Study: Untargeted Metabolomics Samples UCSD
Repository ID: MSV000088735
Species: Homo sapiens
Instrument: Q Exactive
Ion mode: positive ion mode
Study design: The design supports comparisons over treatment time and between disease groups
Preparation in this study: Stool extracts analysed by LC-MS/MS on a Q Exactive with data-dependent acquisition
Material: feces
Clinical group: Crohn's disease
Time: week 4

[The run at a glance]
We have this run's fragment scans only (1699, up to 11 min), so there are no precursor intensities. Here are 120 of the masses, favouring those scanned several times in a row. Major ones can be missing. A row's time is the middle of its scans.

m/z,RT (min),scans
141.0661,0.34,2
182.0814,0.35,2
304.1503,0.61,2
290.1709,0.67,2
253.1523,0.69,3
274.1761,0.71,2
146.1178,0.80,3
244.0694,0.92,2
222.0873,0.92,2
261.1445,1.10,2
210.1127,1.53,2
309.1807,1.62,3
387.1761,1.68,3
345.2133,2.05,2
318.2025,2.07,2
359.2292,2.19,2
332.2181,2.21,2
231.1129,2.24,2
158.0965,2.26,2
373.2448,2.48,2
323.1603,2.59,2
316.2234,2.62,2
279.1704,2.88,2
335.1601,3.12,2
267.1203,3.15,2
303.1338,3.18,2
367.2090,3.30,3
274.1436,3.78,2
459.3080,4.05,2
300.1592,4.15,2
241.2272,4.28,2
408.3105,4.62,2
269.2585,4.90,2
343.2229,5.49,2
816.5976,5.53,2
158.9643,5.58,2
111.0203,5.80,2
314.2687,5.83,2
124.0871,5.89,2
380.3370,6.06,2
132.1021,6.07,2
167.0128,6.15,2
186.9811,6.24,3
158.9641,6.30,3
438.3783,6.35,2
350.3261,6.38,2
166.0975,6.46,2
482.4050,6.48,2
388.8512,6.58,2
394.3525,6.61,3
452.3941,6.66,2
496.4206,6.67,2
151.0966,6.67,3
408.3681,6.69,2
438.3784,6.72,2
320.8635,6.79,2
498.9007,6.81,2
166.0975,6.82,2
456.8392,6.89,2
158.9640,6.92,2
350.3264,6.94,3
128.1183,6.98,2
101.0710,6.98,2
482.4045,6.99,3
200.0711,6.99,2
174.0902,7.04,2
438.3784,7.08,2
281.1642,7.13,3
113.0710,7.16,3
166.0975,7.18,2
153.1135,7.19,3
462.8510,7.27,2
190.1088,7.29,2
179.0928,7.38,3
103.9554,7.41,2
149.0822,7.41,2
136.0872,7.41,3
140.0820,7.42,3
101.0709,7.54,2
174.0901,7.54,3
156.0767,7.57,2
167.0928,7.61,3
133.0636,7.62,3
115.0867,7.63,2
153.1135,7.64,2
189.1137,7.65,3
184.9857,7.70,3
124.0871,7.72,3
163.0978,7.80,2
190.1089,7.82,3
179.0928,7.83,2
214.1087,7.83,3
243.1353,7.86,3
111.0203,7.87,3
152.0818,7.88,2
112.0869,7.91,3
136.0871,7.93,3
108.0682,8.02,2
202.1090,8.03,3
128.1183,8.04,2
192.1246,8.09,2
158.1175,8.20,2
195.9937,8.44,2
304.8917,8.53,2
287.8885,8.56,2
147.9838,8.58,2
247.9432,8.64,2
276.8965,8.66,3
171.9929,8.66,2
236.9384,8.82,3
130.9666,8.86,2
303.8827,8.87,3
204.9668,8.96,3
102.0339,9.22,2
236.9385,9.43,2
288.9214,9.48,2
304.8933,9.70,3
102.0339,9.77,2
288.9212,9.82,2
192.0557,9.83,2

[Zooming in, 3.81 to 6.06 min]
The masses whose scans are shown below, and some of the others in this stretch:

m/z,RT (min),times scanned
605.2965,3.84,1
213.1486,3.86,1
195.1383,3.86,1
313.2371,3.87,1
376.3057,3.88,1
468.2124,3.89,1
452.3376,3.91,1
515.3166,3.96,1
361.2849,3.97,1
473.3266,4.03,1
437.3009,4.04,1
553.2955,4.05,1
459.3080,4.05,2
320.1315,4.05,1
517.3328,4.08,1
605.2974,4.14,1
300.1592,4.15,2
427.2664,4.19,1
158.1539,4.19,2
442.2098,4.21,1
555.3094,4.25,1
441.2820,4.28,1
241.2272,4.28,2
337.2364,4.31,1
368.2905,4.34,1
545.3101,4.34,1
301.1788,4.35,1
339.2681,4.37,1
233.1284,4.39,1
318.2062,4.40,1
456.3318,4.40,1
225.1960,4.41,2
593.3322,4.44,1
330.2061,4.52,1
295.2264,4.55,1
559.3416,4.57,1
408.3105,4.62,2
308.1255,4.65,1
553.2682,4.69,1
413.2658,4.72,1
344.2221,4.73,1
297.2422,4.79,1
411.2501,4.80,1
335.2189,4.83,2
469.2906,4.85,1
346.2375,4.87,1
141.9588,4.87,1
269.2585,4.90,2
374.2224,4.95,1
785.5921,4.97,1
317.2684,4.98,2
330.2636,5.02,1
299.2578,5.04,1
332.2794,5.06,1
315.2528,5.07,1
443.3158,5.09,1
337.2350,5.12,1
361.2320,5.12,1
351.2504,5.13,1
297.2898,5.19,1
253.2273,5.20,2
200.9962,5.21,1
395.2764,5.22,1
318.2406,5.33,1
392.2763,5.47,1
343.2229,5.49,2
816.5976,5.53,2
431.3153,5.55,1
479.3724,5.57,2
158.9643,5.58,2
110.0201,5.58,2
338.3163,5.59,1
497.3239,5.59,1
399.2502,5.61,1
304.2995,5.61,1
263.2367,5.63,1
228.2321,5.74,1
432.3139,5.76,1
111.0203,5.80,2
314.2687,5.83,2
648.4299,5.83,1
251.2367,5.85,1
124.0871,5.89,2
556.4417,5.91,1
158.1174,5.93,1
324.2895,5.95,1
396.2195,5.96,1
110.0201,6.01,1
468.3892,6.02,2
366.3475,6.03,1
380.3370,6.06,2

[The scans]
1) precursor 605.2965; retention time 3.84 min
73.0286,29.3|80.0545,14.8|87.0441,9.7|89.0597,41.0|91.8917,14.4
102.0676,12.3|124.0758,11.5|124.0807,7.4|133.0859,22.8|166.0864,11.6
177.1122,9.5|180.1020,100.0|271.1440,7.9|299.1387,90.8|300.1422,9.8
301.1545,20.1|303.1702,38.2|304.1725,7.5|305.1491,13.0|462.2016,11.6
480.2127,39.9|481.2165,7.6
Likely formula C33H40N4O7 ([M+H]+, ion C33H41N4O7+). Likely class: Tetrapyrroles and derivatives.
Peak formulas, by exact mass: m/z 73.0286 C3H5O2+; m/z 87.0441 C4H7O2+; m/z 124.0758 C7H10NO+; m/z 166.0864 C9H12NO2+; m/z 180.1020 C10H14NO2+; m/z 271.1440 C16H19N2O2+; m/z 299.1387 C17H19N2O3+; m/z 301.1545 C17H21N2O3+; m/z 303.1702 C17H23N2O3+; m/z 305.1491 C16H21N2O4+; m/z 462.2016 C26H28N3O5+; m/z 480.2127 C26H30N3O6+

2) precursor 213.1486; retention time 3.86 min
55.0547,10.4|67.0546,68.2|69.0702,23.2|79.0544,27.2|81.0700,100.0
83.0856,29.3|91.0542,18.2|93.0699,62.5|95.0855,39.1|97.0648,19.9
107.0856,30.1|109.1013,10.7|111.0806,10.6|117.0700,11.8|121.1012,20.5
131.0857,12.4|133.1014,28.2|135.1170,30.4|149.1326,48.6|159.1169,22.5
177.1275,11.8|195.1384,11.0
The ion is C12H21O3+.
Peak formulas, by exact mass: m/z 55.0547 C4H7+; m/z 67.0546 C5H7+; m/z 69.0702 C5H9+; m/z 79.0544 C6H7+; m/z 81.0700 C6H9+; m/z 83.0856 C6H11+; m/z 91.0542 C7H7+; m/z 93.0699 C7H9+; m/z 95.0855 C7H11+; m/z 97.0648 C6H9O+; m/z 107.0856 C8H11+; m/z 109.1013 C8H13+; m/z 111.0806 C7H11O+; m/z 117.0700 C9H9+; m/z 121.1012 C9H13+ (C3H8O3 lost); m/z 131.0857 C10H11+; m/z 133.1014 C10H13+; m/z 135.1170 C10H15+ (C2H6O3 lost); m/z 149.1326 C11H17+ (CH2O2 + H2O lost); m/z 159.1169 C12H15+ (3 H2O lost); m/z 177.1275 C12H17O+ (2 H2O lost); m/z 195.1384 C12H19O2+ (H2O lost)

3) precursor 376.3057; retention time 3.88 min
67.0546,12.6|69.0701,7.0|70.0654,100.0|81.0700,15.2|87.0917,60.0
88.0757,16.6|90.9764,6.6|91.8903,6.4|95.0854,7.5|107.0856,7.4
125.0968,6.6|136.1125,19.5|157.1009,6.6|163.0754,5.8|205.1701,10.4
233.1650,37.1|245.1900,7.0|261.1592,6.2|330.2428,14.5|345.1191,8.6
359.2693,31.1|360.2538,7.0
Fragments with one fitting formula: 157.1009 C12H13+, 136.1125 C9H14N+, 125.0968 C8H13O+, 107.0856 C8H11+, 95.0854 C7H11+, 88.0757 C4H10NO+, 87.0917 C4H11N2+, 81.0700 C6H9+, 70.0654 C4H8N+, 69.0701 C5H9+, 67.0546 C5H7+.

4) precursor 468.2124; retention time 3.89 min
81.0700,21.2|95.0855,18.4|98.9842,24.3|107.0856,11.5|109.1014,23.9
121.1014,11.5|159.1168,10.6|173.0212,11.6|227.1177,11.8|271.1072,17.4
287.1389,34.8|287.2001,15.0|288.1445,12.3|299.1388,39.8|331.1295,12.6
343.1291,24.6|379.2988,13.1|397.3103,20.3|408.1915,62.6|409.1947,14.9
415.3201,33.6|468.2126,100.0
Likely formula C25H29N3O6 ([M+H]+, ion C25H30N3O6+).
Peak formulas, by exact mass: m/z 81.0700 C6H9+; m/z 95.0855 C7H11+; m/z 107.0856 C8H11+; m/z 109.1014 C8H13+; m/z 121.1014 C9H13+; m/z 159.1168 C12H15+; m/z 227.1177 C14H15N2O+; m/z 271.1072 C15H15N2O3+; m/z 287.1389 C16H19N2O3+; m/z 287.2001 C19H27O2+; m/z 299.1388 C17H19N2O3+; m/z 331.1295 C17H19N2O5+; m/z 343.1291 C18H19N2O5+; m/z 408.1915 C23H26N3O4+ (C2H4O2 lost); m/z 468.2126 precursor

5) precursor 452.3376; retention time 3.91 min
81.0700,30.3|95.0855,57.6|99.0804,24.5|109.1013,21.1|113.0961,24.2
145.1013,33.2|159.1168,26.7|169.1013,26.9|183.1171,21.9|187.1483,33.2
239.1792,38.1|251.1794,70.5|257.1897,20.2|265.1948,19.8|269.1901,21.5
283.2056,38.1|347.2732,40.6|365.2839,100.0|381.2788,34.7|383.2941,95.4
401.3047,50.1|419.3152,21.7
Best ion formula, uncertain: C26H46NO5+. Likely class: Steroids and steroid derivatives.
Peak formulas, by exact mass: m/z 81.0700 C6H9+; m/z 95.0855 C7H11+; m/z 99.0804 C6H11O+; m/z 109.1013 C8H13+; m/z 113.0961 C7H13O+; m/z 145.1013 C11H13+; m/z 159.1168 C12H15+; m/z 169.1013 C13H13+; m/z 183.1171 C14H15+; m/z 187.1483 C14H19+; m/z 239.1792 C18H23+; m/z 381.2788 C26H37O2+

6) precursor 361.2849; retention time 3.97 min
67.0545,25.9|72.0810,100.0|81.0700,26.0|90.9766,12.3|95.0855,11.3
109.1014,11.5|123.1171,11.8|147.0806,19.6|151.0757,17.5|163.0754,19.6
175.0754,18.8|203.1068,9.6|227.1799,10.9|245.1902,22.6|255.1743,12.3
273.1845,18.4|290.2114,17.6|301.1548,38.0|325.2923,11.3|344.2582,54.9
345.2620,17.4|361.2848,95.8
The ion is C22H37N2O2+.
Peak formulas, by exact mass: m/z 67.0545 C5H7+; m/z 72.0810 C4H10N+; m/z 81.0700 C6H9+; m/z 95.0855 C7H11+; m/z 109.1014 C8H13+; m/z 123.1171 C9H15+; m/z 147.0806 C10H11O+; m/z 151.0757 C9H11O2+; m/z 163.0754 C10H11O2+; m/z 175.0754 C11H11O2+; m/z 203.1068 C13H15O2+; m/z 227.1799 C17H23+; m/z 245.1902 C17H25O+; m/z 273.1845 C18H25O2+ (C4H12N2 lost); m/z 290.2114 C18H28NO2+ (C4H9N lost); m/z 344.2582 C22H34NO2+ (NH3 lost); m/z 361.2848 precursor

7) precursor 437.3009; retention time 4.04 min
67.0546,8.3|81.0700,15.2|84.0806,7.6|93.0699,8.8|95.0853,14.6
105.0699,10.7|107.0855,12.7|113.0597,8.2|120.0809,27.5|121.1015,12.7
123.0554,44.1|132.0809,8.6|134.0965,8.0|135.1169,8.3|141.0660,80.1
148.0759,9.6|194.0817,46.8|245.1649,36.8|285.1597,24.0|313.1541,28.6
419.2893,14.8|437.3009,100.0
Formula only (level 4): C24H40N2O5, [M+H]+.
Peak formulas, by exact mass: m/z 67.0546 C5H7+; m/z 81.0700 C6H9+; m/z 84.0806 C5H10N+; m/z 93.0699 C7H9+; m/z 95.0853 C7H11+; m/z 105.0699 C8H9+; m/z 107.0855 C8H11+; m/z 113.0597 C6H9O2+; m/z 120.0809 C8H10N+; m/z 121.1015 C9H13+; m/z 123.0554 C6H7N2O+; m/z 132.0809 C9H10N+; m/z 134.0965 C9H12N+; m/z 135.1169 C10H15+; m/z 141.0660 C6H9N2O2+; m/z 148.0759 C9H10NO+; m/z 194.0817 C10H12NO3+; m/z 245.1649 C15H21N2O+; m/z 419.2893 C24H39N2O4+ (H2O lost); m/z 437.3009 precursor

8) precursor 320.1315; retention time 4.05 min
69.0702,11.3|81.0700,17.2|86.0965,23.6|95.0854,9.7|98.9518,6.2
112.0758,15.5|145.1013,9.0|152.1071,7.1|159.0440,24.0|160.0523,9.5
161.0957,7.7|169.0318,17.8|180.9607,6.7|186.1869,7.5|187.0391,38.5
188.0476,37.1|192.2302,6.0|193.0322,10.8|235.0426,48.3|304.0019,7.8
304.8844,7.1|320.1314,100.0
Likely formula C17H21NO3S ([M+H]+, ion C17H22NO3S+).
Peak formulas, by exact mass: m/z 69.0702 C5H9+; m/z 81.0700 C6H9+; m/z 86.0965 C5H12N+; m/z 95.0854 C7H11+; m/z 112.0758 C6H10NO+; m/z 145.1013 C11H13+; m/z 152.1071 C9H14NO+; m/z 159.0440 C10H7O2+; m/z 160.0523 C10H8O2+•; m/z 161.0957 C11H13O+; m/z 169.0318 C8H9O2S+; m/z 187.0391 C11H7O3+; m/z 188.0476 C11H8O3+•; m/z 193.0322 C10H9O2S+; m/z 235.0426 C12H11O3S+ (C5H11N lost); m/z 320.1314 precursor

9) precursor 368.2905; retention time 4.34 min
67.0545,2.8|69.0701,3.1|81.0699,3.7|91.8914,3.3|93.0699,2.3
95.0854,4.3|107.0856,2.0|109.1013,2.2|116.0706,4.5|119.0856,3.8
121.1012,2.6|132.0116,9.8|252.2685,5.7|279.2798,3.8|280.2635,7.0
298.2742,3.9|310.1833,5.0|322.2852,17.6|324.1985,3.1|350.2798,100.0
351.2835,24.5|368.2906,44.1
Likely formula C20H37N3O3 ([M+H]+, ion C20H38N3O3+).
Peak formulas, by exact mass: m/z 95.0854 C7H11+; m/z 116.0706 C5H10NO2+; m/z 252.2685 C17H34N+; m/z 280.2635 C18H34NO+ (C2H4N2O2 lost); m/z 322.2852 C19H36N3O+ (CH2O2 lost); m/z 350.2798 C20H36N3O2+ (H2O lost); m/z 368.2906 precursor

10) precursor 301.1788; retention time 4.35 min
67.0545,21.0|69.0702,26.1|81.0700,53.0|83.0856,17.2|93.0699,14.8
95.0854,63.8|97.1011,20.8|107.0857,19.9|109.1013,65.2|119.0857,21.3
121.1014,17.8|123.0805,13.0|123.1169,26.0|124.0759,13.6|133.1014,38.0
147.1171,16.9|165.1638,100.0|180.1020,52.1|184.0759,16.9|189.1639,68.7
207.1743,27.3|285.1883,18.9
Best ion formula, uncertain: C19H25O3+. This ion alone may not settle the call.
Peak formulas, by exact mass: m/z 67.0545 C5H7+; m/z 69.0702 C5H9+; m/z 81.0700 C6H9+; m/z 83.0856 C6H11+; m/z 93.0699 C7H9+; m/z 95.0854 C7H11+; m/z 97.1011 C7H13+; m/z 107.0857 C8H11+; m/z 109.1013 C8H13+; m/z 119.0857 C9H11+; m/z 121.1014 C9H13+; m/z 123.0805 C8H11O+; m/z 123.1169 C9H15+; m/z 133.1014 C10H13+; m/z 147.1171 C11H15+; m/z 165.1638 C12H21+; m/z 189.1639 C14H21+

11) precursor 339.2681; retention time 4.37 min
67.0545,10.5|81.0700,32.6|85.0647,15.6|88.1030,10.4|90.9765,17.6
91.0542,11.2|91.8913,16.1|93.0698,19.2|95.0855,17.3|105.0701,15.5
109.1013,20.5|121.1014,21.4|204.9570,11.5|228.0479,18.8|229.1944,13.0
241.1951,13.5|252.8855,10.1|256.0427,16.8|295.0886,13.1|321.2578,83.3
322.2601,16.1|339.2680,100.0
Best ion formula, uncertain: C24H35O+.
Peak formulas, by exact mass: m/z 67.0545 C5H7+; m/z 81.0700 C6H9+; m/z 85.0647 C5H9O+; m/z 91.0542 C7H7+; m/z 93.0698 C7H9+; m/z 95.0855 C7H11+; m/z 105.0701 C8H9+; m/z 109.1013 C8H13+; m/z 121.1014 C9H13+; m/z 229.1944 C17H25+; m/z 241.1951 C18H25+ (C6H10O lost); m/z 321.2578 C24H33+ (H2O lost); m/z 339.2680 precursor

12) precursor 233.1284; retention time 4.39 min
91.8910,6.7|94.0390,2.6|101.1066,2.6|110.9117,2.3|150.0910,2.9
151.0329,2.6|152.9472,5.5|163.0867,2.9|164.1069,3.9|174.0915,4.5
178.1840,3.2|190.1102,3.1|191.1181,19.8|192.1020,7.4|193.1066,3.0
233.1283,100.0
The ion is C13H17N2O2+.
Peak formulas, by exact mass: m/z 101.1066 C5H13N2+; m/z 150.0910 C9H12NO+ (C4H5NO lost); m/z 163.0867 C9H11N2O+ (C4H6O lost); m/z 164.1069 C10H14NO+ (C3H3NO lost); m/z 174.0915 C11H12NO+ (C2H5NO lost); m/z 190.1102 C11H14N2O+•; m/z 191.1181 C11H15N2O+ (C2H2O lost); m/z 192.1020 C11H14NO2+ (C2H3N lost); m/z 233.1283 precursor

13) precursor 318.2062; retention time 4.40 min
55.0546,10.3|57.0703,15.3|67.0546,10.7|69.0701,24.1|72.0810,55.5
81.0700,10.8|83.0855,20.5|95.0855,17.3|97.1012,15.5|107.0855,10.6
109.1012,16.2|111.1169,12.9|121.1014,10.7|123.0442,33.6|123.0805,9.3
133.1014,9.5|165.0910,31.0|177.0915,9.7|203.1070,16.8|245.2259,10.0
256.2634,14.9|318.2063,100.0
The ion is C19H28NO3+.
Peak formulas, by exact mass: m/z 55.0546 C4H7+; m/z 57.0703 C4H9+; m/z 67.0546 C5H7+; m/z 69.0701 C5H9+; m/z 81.0700 C6H9+; m/z 83.0855 C6H11+; m/z 95.0855 C7H11+; m/z 97.1012 C7H13+; m/z 107.0855 C8H11+; m/z 109.1012 C8H13+; m/z 111.1169 C8H15+; m/z 121.1014 C9H13+; m/z 123.0442 C7H7O2+; m/z 123.0805 C8H11O+; m/z 133.1014 C10H13+; m/z 165.0910 C10H13O2+; m/z 177.0915 C11H13O2+; m/z 203.1070 C13H15O2+; m/z 318.2063 precursor

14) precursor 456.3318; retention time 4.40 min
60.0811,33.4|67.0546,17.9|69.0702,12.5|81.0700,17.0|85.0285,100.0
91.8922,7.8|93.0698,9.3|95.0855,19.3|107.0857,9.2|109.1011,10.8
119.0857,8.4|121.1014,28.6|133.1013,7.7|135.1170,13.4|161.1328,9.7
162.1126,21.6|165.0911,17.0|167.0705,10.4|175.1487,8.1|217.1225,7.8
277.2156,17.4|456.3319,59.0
Fragments are those of a acylcarnitine. Mass fits CAR 18:2;O2, C25H45NO6, as [M+H]+.
Peak formulas, by exact mass: m/z 60.0811 C3H10N+; m/z 67.0546 C5H7+; m/z 69.0702 C5H9+; m/z 81.0700 C6H9+; m/z 85.0285 C4H5O2+; m/z 93.0698 C7H9+; m/z 95.0855 C7H11+; m/z 107.0857 C8H11+; m/z 109.1011 C8H13+; m/z 119.0857 C9H11+; m/z 121.1014 C9H13+; m/z 133.1013 C10H13+; m/z 135.1170 C10H15+; m/z 161.1328 C12H17+; m/z 162.1126 C7H16NO3+; m/z 165.0911 C10H13O2+; m/z 167.0705 C9H11O3+; m/z 175.1487 C13H19+; m/z 217.1225 C14H17O2+; m/z 277.2156 C18H29O2+; m/z 456.3319 precursor

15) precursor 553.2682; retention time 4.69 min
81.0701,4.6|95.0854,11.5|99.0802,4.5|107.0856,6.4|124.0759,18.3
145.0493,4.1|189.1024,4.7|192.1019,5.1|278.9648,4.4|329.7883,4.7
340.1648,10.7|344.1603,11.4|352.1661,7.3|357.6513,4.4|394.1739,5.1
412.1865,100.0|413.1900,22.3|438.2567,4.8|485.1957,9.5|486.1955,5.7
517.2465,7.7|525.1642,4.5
Fragments with one fitting formula: 124.0759 C7H10NO+, 107.0856 C8H11+, 95.0854 C7H11+.

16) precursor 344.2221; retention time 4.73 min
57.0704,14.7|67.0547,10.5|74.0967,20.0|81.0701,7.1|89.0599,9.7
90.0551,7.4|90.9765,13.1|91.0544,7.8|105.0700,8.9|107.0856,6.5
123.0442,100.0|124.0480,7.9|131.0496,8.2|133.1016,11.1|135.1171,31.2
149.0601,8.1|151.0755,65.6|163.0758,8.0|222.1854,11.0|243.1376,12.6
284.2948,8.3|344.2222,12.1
Likely formula C21H29NO3 ([M+H]+, ion C21H30NO3+).
Candidates for C21H29NO3 [M+H]+, with the chance of each: 14% CC(C)CNC(=O)C=CC=CCCCCC=Cc1ccc(O)c(O)c1 (in silico); 86% none of these
Peak formulas, by exact mass: m/z 57.0704 C4H9+; m/z 67.0547 C5H7+; m/z 74.0967 C4H12N+; m/z 81.0701 C6H9+; m/z 90.0551 C3H8NO2+; m/z 91.0544 C7H7+; m/z 105.0700 C8H9+; m/z 107.0856 C8H11+; m/z 123.0442 C7H7O2+; m/z 131.0496 C9H7O+; m/z 133.1016 C10H13+; m/z 135.1171 C10H15+; m/z 149.0601 C9H9O2+; m/z 151.0755 C9H11O2+; m/z 163.0758 C10H11O2+; m/z 222.1854 C14H24NO+; m/z 243.1376 C16H19O2+; m/z 344.2222 precursor

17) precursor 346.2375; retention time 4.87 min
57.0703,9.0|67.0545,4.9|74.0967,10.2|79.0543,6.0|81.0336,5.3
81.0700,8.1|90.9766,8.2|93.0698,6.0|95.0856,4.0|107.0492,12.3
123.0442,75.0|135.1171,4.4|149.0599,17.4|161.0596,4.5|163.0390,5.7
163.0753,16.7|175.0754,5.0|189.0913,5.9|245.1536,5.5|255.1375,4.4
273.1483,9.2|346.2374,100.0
Likely formula C21H31NO3 ([M+H]+, ion C21H32NO3+).
Candidates for C21H31NO3 [M+H]+, with the chance of each: 21% CC(C)CNC(=O)C=CC=CCCCCCCc1ccc(O)c(O)c1 (in silico); 79% none of these
Peak formulas, by exact mass: m/z 57.0703 C4H9+; m/z 67.0545 C5H7+; m/z 74.0967 C4H12N+; m/z 79.0543 C6H7+; m/z 81.0336 C5H5O+; m/z 81.0700 C6H9+; m/z 93.0698 C7H9+; m/z 95.0856 C7H11+; m/z 107.0492 C7H7O+; m/z 123.0442 C7H7O2+; m/z 135.1171 C10H15+; m/z 149.0599 C9H9O2+; m/z 161.0596 C10H9O2+; m/z 163.0390 C9H7O3+; m/z 163.0753 C10H11O2+; m/z 175.0754 C11H11O2+; m/z 189.0913 C12H13O2+; m/z 245.1536 C16H21O2+; m/z 273.1483 C17H21O3+ (C4H11N lost); m/z 346.2374 precursor

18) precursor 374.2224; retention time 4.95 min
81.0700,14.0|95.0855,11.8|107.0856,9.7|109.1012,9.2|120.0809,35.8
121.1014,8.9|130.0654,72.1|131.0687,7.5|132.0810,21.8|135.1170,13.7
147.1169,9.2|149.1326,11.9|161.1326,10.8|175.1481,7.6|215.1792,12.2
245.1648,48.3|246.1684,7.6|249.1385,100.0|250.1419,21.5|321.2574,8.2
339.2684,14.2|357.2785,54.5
Likely formula C24H27N3O ([M+H]+, ion C24H28N3O+).
Peak formulas, by exact mass: m/z 81.0700 C6H9+; m/z 95.0855 C7H11+; m/z 107.0856 C8H11+; m/z 109.1012 C8H13+; m/z 120.0809 C8H10N+; m/z 121.1014 C9H13+; m/z 130.0654 C9H8N+; m/z 132.0810 C9H10N+; m/z 135.1170 C10H15+; m/z 147.1169 C11H15+; m/z 149.1326 C11H17+; m/z 161.1326 C12H17+; m/z 175.1481 C13H19+; m/z 215.1792 C16H23+; m/z 245.1648 C15H21N2O+; m/z 249.1385 C17H17N2+

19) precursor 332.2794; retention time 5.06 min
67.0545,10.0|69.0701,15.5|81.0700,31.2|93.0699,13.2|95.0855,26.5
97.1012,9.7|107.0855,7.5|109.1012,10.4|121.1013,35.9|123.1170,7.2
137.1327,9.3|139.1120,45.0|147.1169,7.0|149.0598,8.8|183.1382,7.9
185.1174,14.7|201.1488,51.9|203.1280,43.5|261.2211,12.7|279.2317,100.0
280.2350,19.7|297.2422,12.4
Likely formula C18H34O4 ([M+NH4]+, ion C18H38NO4+).
Candidates for C18H34O4 [M+NH4]+, with the chance of each: 5% CCCCCCC(O)CC(=O)CCCCCCCCC(=O)O (in silico); 3% 8-hydroxy-8-(3-octyloxiran-2-yl)octanoic acid, CCCCCCCCC1OC1C(O)CCCCCCC(=O)O; 92% none of these
Peak formulas, by exact mass: m/z 67.0545 C5H7+; m/z 69.0701 C5H9+; m/z 81.0700 C6H9+; m/z 93.0699 C7H9+; m/z 95.0855 C7H11+; m/z 97.1012 C7H13+; m/z 107.0855 C8H11+; m/z 109.1012 C8H13+; m/z 121.1013 C9H13+; m/z 123.1170 C9H15+; m/z 137.1327 C10H17+; m/z 139.1120 C9H15O+; m/z 147.1169 C11H15+; m/z 201.1488 C11H21O3+; m/z 203.1280 C10H19O4+; m/z 261.2211 C18H29O+; m/z 279.2317 C18H31O2+ (2 H2O + NH3 lost); m/z 297.2422 C18H33O3+ (H2O + NH3 lost)

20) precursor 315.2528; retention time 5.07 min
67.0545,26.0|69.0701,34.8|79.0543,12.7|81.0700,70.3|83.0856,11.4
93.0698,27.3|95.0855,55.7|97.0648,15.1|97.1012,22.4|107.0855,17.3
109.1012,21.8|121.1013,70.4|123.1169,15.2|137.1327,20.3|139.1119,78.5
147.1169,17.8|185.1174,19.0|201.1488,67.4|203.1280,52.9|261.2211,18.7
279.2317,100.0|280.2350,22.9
Appears at about the same time as scan 19, and together they fit one molecule, C18H34O4, as [M+NH4]+ there and [M+H]+ here. A weak lead: FA 18:1;O2, C18H34O4, [M+H]+.
Peak formulas, by exact mass: m/z 67.0545 C5H7+; m/z 69.0701 C5H9+; m/z 79.0543 C6H7+; m/z 81.0700 C6H9+; m/z 83.0856 C6H11+; m/z 93.0698 C7H9+; m/z 95.0855 C7H11+; m/z 97.0648 C6H9O+; m/z 97.1012 C7H13+; m/z 107.0855 C8H11+; m/z 109.1012 C8H13+; m/z 121.1013 C9H13+; m/z 123.1169 C9H15+; m/z 137.1327 C10H17+; m/z 139.1119 C9H15O+; m/z 147.1169 C11H15+; m/z 185.1174 C10H17O3+; m/z 201.1488 C11H21O3+; m/z 203.1280 C10H19O4+; m/z 261.2211 C18H29O+ (3 H2O lost); m/z 279.2317 C18H31O2+ (2 H2O lost)

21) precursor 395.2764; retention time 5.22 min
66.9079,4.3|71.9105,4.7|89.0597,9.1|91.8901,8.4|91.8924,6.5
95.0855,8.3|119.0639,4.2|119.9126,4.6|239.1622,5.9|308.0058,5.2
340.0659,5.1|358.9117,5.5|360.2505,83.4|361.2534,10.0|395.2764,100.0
Fragments with one fitting formula: 95.0855 C7H11+, 89.0597 C4H9O2+.

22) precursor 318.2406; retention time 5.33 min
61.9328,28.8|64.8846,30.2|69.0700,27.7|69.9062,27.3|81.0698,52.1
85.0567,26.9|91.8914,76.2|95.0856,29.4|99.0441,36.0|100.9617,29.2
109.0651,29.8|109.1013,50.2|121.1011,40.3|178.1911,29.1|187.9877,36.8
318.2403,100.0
The ion is C18H33NNaO2+. This ion alone may not settle the call.

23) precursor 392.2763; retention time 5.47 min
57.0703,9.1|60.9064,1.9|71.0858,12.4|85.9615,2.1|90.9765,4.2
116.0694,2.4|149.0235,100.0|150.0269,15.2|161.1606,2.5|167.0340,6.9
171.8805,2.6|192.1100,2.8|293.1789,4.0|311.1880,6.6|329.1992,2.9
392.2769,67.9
Fragments with one fitting formula: 71.0858 C5H11+, 57.0703 C4H9+.

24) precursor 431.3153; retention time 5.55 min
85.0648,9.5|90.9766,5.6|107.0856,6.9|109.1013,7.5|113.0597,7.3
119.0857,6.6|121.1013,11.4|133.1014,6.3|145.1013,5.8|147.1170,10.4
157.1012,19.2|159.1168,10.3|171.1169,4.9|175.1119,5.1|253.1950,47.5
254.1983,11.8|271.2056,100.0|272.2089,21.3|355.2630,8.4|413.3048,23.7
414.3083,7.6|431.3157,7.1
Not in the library, but it fragments like diosgenin (CC1CCC2(OC1)OC1CC3C4CC=C5CC(O)CCC5(C)C4CCC3(C)C1C2C) offset by +15.9949 = +O. 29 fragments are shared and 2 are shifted. Formula C27H42O4, [M+H]+. Suggests an extra oxygen (hydroxylated or oxidized form). The scaffold is a hypothesis.
Peak formulas, by exact mass: m/z 107.0856 C8H11+; m/z 109.1013 C8H13+; m/z 119.0857 C9H11+; m/z 121.1013 C9H13+; m/z 133.1014 C10H13+; m/z 145.1013 C11H13+; m/z 147.1170 C11H15+; m/z 157.1012 C12H13+; m/z 159.1168 C12H15+; m/z 171.1169 C13H15+; m/z 175.1119 C12H15O+; m/z 253.1950 C19H25+; m/z 271.2056 C19H27O+; m/z 431.3157 precursor

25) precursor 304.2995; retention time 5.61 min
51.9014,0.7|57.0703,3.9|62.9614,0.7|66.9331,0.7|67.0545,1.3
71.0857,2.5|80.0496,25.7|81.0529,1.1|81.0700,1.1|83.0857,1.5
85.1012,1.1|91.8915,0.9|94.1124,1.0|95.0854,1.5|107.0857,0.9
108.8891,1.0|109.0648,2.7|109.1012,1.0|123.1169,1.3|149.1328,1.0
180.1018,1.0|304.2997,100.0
[M]+ of C21H38N; probably Cetylpyridinium, CCCCCCCCCCCCCCCC[n+]1ccccc1 or a near isomer. Likely class: Pyridines and derivatives. This scan alone may not settle the call.
Peak formulas, by exact mass: m/z 57.0703 C4H9+; m/z 67.0545 C5H7+; m/z 71.0857 C5H11+; m/z 80.0496 C5H6N+; m/z 81.0700 C6H9+; m/z 83.0857 C6H11+; m/z 85.1012 C6H13+; m/z 95.0854 C7H11+; m/z 123.1169 C9H15+; m/z 149.1328 C11H17+; m/z 304.2997 precursor

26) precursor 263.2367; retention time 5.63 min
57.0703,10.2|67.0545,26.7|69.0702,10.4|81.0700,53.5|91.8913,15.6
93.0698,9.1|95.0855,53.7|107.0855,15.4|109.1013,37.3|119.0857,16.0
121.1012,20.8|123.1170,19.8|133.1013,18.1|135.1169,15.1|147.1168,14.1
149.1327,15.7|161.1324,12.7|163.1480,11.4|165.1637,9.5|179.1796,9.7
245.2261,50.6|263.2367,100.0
The ion is C18H31O+. Likely class: Fatty Acyls.
Peak formulas, by exact mass: m/z 57.0703 C4H9+; m/z 67.0545 C5H7+; m/z 69.0702 C5H9+; m/z 81.0700 C6H9+; m/z 93.0698 C7H9+; m/z 95.0855 C7H11+; m/z 107.0855 C8H11+; m/z 109.1013 C8H13+; m/z 119.0857 C9H11+; m/z 121.1012 C9H13+; m/z 123.1170 C9H15+; m/z 133.1013 C10H13+; m/z 135.1169 C10H15+; m/z 147.1168 C11H15+; m/z 149.1327 C11H17+; m/z 161.1324 C12H17+; m/z 163.1480 C12H19+; m/z 165.1637 C12H21+ (C6H10O lost); m/z 179.1796 C13H23+ (C5H8O lost); m/z 245.2261 C18H29+ (H2O lost); m/z 263.2367 precursor

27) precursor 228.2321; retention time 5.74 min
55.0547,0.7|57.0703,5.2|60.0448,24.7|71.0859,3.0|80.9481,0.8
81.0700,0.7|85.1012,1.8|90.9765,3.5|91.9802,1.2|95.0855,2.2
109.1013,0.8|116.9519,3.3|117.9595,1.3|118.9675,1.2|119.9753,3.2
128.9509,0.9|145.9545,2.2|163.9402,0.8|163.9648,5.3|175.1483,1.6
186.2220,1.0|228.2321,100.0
Likely formula C14H29NO ([M+H]+, ion C14H30NO+).
Candidates for C14H29NO [M+H]+, with the chance of each: 36% N-dodecylacetamide, CCCCCCCCCCCCNC(C)=O; 64% none of these
Peak formulas, by exact mass: m/z 57.0703 C4H9+; m/z 60.0448 C2H6NO+; m/z 71.0859 C5H11+; m/z 85.1012 C6H13+; m/z 95.0855 C7H11+; m/z 186.2220 C12H28N+ (C2H2O lost); m/z 228.2321 precursor

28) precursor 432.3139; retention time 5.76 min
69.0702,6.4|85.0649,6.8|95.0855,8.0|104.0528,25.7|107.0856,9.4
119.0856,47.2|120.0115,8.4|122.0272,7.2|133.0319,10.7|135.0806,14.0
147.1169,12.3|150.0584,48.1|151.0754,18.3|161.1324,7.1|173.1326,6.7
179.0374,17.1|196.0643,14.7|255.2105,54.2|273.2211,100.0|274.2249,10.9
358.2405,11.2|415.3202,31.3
Likely formula C23H45NO4S ([M+H]+, ion C23H46NO4S+). Likely class: Carboxylic acids and derivatives.
Peak formulas, by exact mass: m/z 69.0702 C5H9+; m/z 85.0649 C5H9O+; m/z 95.0855 C7H11+; m/z 104.0528 C4H10NS+; m/z 107.0856 C8H11+; m/z 119.0856 C9H11+; m/z 120.0115 C3H6NO2S+; m/z 122.0272 C3H8NO2S+; m/z 133.0319 C5H9O2S+; m/z 135.0806 C9H11O+; m/z 147.1169 C11H15+; m/z 150.0584 C5H12NO2S+; m/z 151.0754 C9H11O2+; m/z 161.1324 C12H17+; m/z 173.1326 C13H17+; m/z 179.0374 C6H11O4S+; m/z 196.0643 C6H14NO4S+; m/z 358.2405 C19H36NO3S+ (C4H10O lost)

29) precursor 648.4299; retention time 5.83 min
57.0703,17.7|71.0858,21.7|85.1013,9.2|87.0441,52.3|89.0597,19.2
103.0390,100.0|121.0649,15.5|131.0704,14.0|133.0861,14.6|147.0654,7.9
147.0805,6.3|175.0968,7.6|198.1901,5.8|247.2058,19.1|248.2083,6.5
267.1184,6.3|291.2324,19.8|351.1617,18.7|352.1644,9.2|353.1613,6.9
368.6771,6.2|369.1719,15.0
Likely formula C33H58O11 ([M+NH4]+, ion C33H62NO11+).
Candidates for C33H58O11 [M+NH4]+, with the chance of each: 11% CCCCCCCCCc1ccc(OCCOCCOCCOCCOCCOCCOCCOCCOCC(=O)O)cc1 (in silico); 5% CCC(C)CCC(CC)c1ccc(OCCOCCOCCOCCOCCOCCOCCOCCOCC(=O)O)cc1; 84% none of these
Peak formulas, by exact mass: m/z 57.0703 C4H9+; m/z 71.0858 C5H11+; m/z 85.1013 C6H13+; m/z 87.0441 C4H7O2+; m/z 89.0597 C4H9O2+; m/z 103.0390 C4H7O3+; m/z 121.0649 C8H9O+; m/z 131.0704 C6H11O3+; m/z 133.0861 C6H13O3+; m/z 147.0654 C6H11O4+; m/z 147.0805 C10H11O+; m/z 175.0968 C8H15O4+; m/z 247.2058 C17H27O+; m/z 291.2324 C19H31O2+

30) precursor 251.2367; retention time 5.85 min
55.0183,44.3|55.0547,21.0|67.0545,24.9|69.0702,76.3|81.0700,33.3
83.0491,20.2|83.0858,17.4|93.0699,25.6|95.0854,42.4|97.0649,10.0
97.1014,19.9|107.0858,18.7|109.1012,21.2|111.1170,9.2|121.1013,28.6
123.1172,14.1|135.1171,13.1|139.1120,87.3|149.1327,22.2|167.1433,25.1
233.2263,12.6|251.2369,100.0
The ion is C17H31O+.
Peak formulas, by exact mass: m/z 55.0183 C3H3O+; m/z 55.0547 C4H7+; m/z 67.0545 C5H7+; m/z 69.0702 C5H9+; m/z 81.0700 C6H9+; m/z 83.0491 C5H7O+; m/z 83.0858 C6H11+; m/z 93.0699 C7H9+; m/z 95.0854 C7H11+; m/z 97.0649 C6H9O+; m/z 97.1014 C7H13+; m/z 107.0858 C8H11+; m/z 109.1012 C8H13+; m/z 111.1170 C8H15+; m/z 121.1013 C9H13+; m/z 123.1172 C9H15+; m/z 135.1171 C10H15+; m/z 139.1120 C9H15O+; m/z 149.1327 C11H17+; m/z 167.1433 C11H19O+ (C6H12 lost); m/z 233.2263 C17H29+ (H2O lost); m/z 251.2369 precursor

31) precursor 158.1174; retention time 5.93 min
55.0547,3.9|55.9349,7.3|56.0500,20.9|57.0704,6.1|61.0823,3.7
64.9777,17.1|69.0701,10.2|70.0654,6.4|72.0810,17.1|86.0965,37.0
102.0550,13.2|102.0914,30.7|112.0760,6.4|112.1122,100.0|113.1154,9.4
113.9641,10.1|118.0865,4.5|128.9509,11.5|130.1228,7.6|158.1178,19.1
Likely formula C8H15NO2 ([M+H]+, ion C8H16NO2+).
Candidates for C8H15NO2 [M+H]+, with the chance of each: 12% 2-(ethenylamino)-4-methylpentanoic acid, C=CNC(CC(C)C)C(=O)O; 4% 2-methyl-4-(2-methylpropyl)-1,3-oxazolidin-5-one, CC(C)CC1NC(C)OC1=O; 84% none of these
Peak formulas, by exact mass: m/z 56.0500 C3H6N+; m/z 57.0704 C4H9+; m/z 69.0701 C5H9+ (C3H7NO2 lost); m/z 70.0654 C4H8N+ (C4H8O2 lost); m/z 72.0810 C4H10N+ (C4H6O2 lost); m/z 86.0965 C5H12N+ (C3H4O2 lost); m/z 102.0550 C4H8NO2+ (C4H8 lost); m/z 102.0914 C5H12NO+ (C3H4O lost); m/z 112.0760 C6H10NO+ (C2H6O lost); m/z 112.1122 C7H14N+ (CH2O2 lost); m/z 118.0865 C5H12NO2+ (C3H4 lost); m/z 130.1228 C7H16NO+ (CO lost); m/z 158.1178 precursor

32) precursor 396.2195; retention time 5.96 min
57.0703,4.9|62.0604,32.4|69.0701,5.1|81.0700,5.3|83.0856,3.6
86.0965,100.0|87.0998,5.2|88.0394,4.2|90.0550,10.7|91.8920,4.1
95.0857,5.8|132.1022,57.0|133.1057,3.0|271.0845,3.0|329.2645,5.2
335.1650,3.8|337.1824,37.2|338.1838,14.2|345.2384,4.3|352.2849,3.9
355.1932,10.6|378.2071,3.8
Formula C21H33NO4S ([M+H]+), rings plus double bonds: 6. No structure assigned.
Peak formulas, by exact mass: m/z 57.0703 C4H9+; m/z 62.0604 C2H8NO+; m/z 69.0701 C5H9+; m/z 81.0700 C6H9+; m/z 86.0965 C5H12N+; m/z 88.0394 C3H6NO2+; m/z 90.0550 C3H8NO2+; m/z 95.0857 C7H11+; m/z 132.1022 C6H14NO2+; m/z 337.1824 C19H29O3S+ (C2H5NO lost); m/z 355.1932 C19H31O4S+ (C2H3N lost)

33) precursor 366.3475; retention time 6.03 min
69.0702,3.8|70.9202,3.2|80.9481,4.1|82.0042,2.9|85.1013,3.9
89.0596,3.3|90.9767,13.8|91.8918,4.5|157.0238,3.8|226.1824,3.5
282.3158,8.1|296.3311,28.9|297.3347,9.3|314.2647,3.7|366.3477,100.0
Fragments with one fitting formula: 89.0596 C4H9O2+, 85.1013 C6H13+, 69.0702 C5H9+.

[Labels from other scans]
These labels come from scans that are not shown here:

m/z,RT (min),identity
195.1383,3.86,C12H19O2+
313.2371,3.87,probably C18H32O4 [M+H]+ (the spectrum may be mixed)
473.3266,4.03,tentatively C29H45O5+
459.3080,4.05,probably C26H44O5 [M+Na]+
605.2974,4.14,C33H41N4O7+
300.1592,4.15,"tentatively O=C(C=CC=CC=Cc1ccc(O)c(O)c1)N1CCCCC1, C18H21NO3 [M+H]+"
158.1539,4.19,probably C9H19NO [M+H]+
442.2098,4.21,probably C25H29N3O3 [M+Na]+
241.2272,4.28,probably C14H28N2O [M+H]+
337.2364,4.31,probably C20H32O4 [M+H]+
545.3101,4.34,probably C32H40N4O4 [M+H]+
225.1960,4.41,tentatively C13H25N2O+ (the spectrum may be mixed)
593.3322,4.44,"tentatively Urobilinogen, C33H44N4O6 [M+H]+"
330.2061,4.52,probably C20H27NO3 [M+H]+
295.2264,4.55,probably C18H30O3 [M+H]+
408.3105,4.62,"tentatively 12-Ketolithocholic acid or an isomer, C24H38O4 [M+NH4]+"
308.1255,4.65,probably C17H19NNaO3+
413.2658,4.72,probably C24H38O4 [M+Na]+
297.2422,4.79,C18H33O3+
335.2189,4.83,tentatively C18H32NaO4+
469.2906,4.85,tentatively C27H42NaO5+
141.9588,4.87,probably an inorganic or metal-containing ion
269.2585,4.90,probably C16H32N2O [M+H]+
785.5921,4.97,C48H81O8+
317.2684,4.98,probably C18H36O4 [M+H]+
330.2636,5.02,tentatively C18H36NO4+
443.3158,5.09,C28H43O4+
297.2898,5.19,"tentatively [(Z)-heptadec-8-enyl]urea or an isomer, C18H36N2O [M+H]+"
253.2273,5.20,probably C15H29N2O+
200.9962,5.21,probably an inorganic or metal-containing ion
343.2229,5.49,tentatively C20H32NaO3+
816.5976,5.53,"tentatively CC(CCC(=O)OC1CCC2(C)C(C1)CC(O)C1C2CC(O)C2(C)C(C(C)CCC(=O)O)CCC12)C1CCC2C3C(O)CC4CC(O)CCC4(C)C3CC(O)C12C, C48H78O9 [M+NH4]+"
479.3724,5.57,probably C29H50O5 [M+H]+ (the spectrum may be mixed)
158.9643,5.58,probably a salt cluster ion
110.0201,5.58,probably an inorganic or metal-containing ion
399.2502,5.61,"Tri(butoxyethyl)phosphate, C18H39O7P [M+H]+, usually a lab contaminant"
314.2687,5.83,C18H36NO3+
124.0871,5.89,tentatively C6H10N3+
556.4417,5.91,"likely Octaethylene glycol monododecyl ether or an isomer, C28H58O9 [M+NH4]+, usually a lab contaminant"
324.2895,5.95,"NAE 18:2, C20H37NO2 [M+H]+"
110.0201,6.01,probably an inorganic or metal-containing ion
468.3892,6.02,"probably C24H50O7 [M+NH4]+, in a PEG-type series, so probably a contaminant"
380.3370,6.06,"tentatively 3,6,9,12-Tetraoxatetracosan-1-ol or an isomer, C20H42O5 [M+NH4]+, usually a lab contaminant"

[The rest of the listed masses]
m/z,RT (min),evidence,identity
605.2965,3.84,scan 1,probably C33H40N4O7 [M+H]+
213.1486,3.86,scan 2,C12H21O3+
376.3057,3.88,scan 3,unknown
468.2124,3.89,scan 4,probably C25H29N3O6 [M+H]+
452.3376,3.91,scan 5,tentatively C26H46NO5+
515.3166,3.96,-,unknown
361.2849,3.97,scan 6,C22H37N2O2+
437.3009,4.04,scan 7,probably C24H40N2O5 [M+H]+
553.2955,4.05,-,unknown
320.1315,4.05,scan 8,probably C17H21NO3S [M+H]+
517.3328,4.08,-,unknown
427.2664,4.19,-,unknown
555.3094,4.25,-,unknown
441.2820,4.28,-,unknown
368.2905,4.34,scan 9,probably C20H37N3O3 [M+H]+
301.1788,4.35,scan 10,tentatively C19H25O3+
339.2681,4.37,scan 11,tentatively C24H35O+
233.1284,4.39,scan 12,C13H17N2O2+
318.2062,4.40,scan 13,C19H28NO3+
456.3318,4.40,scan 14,"CAR 18:2;O2, C25H45NO6 [M+H]+"
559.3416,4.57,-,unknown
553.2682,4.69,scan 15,unknown
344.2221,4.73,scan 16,probably C21H29NO3 [M+H]+
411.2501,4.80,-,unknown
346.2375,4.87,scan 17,probably C21H31NO3 [M+H]+
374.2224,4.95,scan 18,probably C24H27N3O [M+H]+
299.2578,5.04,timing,probably [M+H-H2O]+ of the molecule that gives 317.2684 (C18H36O4)
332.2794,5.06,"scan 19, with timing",probably [M+NH4]+ of the molecule that gives 315.2528 (tentatively FA 18:1;O2)
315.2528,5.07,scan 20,"tentatively FA 18:1;O2, C18H34O4 [M+H]+"
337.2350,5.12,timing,probably [M+Na]+ of the molecule that gives 315.2528 (tentatively FA 18:1;O2)
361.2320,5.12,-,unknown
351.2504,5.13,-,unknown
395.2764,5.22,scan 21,unknown
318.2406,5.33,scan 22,probably C18H33NNaO2+
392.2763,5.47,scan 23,unknown
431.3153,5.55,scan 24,probably C27H42O4 [M+H]+
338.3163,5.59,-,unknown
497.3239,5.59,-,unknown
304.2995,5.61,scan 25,"likely Cetylpyridinium or an isomer, C21H38N [M]+, usually a lab contaminant"
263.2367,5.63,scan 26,C18H31O+
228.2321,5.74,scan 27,probably C14H29NO [M+H]+
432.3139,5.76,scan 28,probably C23H45NO4S [M+H]+
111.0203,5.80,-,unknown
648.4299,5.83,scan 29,probably C33H58O11 [M+NH4]+
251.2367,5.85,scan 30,C17H31O+
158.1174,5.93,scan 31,probably C8H15NO2 [M+H]+
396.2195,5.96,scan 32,probably C21H33NO4S [M+H]+
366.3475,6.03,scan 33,unknown

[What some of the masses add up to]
- At 4.98 min, 2 masses probably come from one molecule, C18H36O4: 317.2684 [M+H]+ and 299.2578 [M+H-H2O]+.
- At 5.07 min, 3 masses probably come from one molecule, tentatively FA 18:1;O2 (C18H34O4): 315.2528 [M+H]+, 337.2350 [M+Na]+ and 332.2794 [M+NH4]+.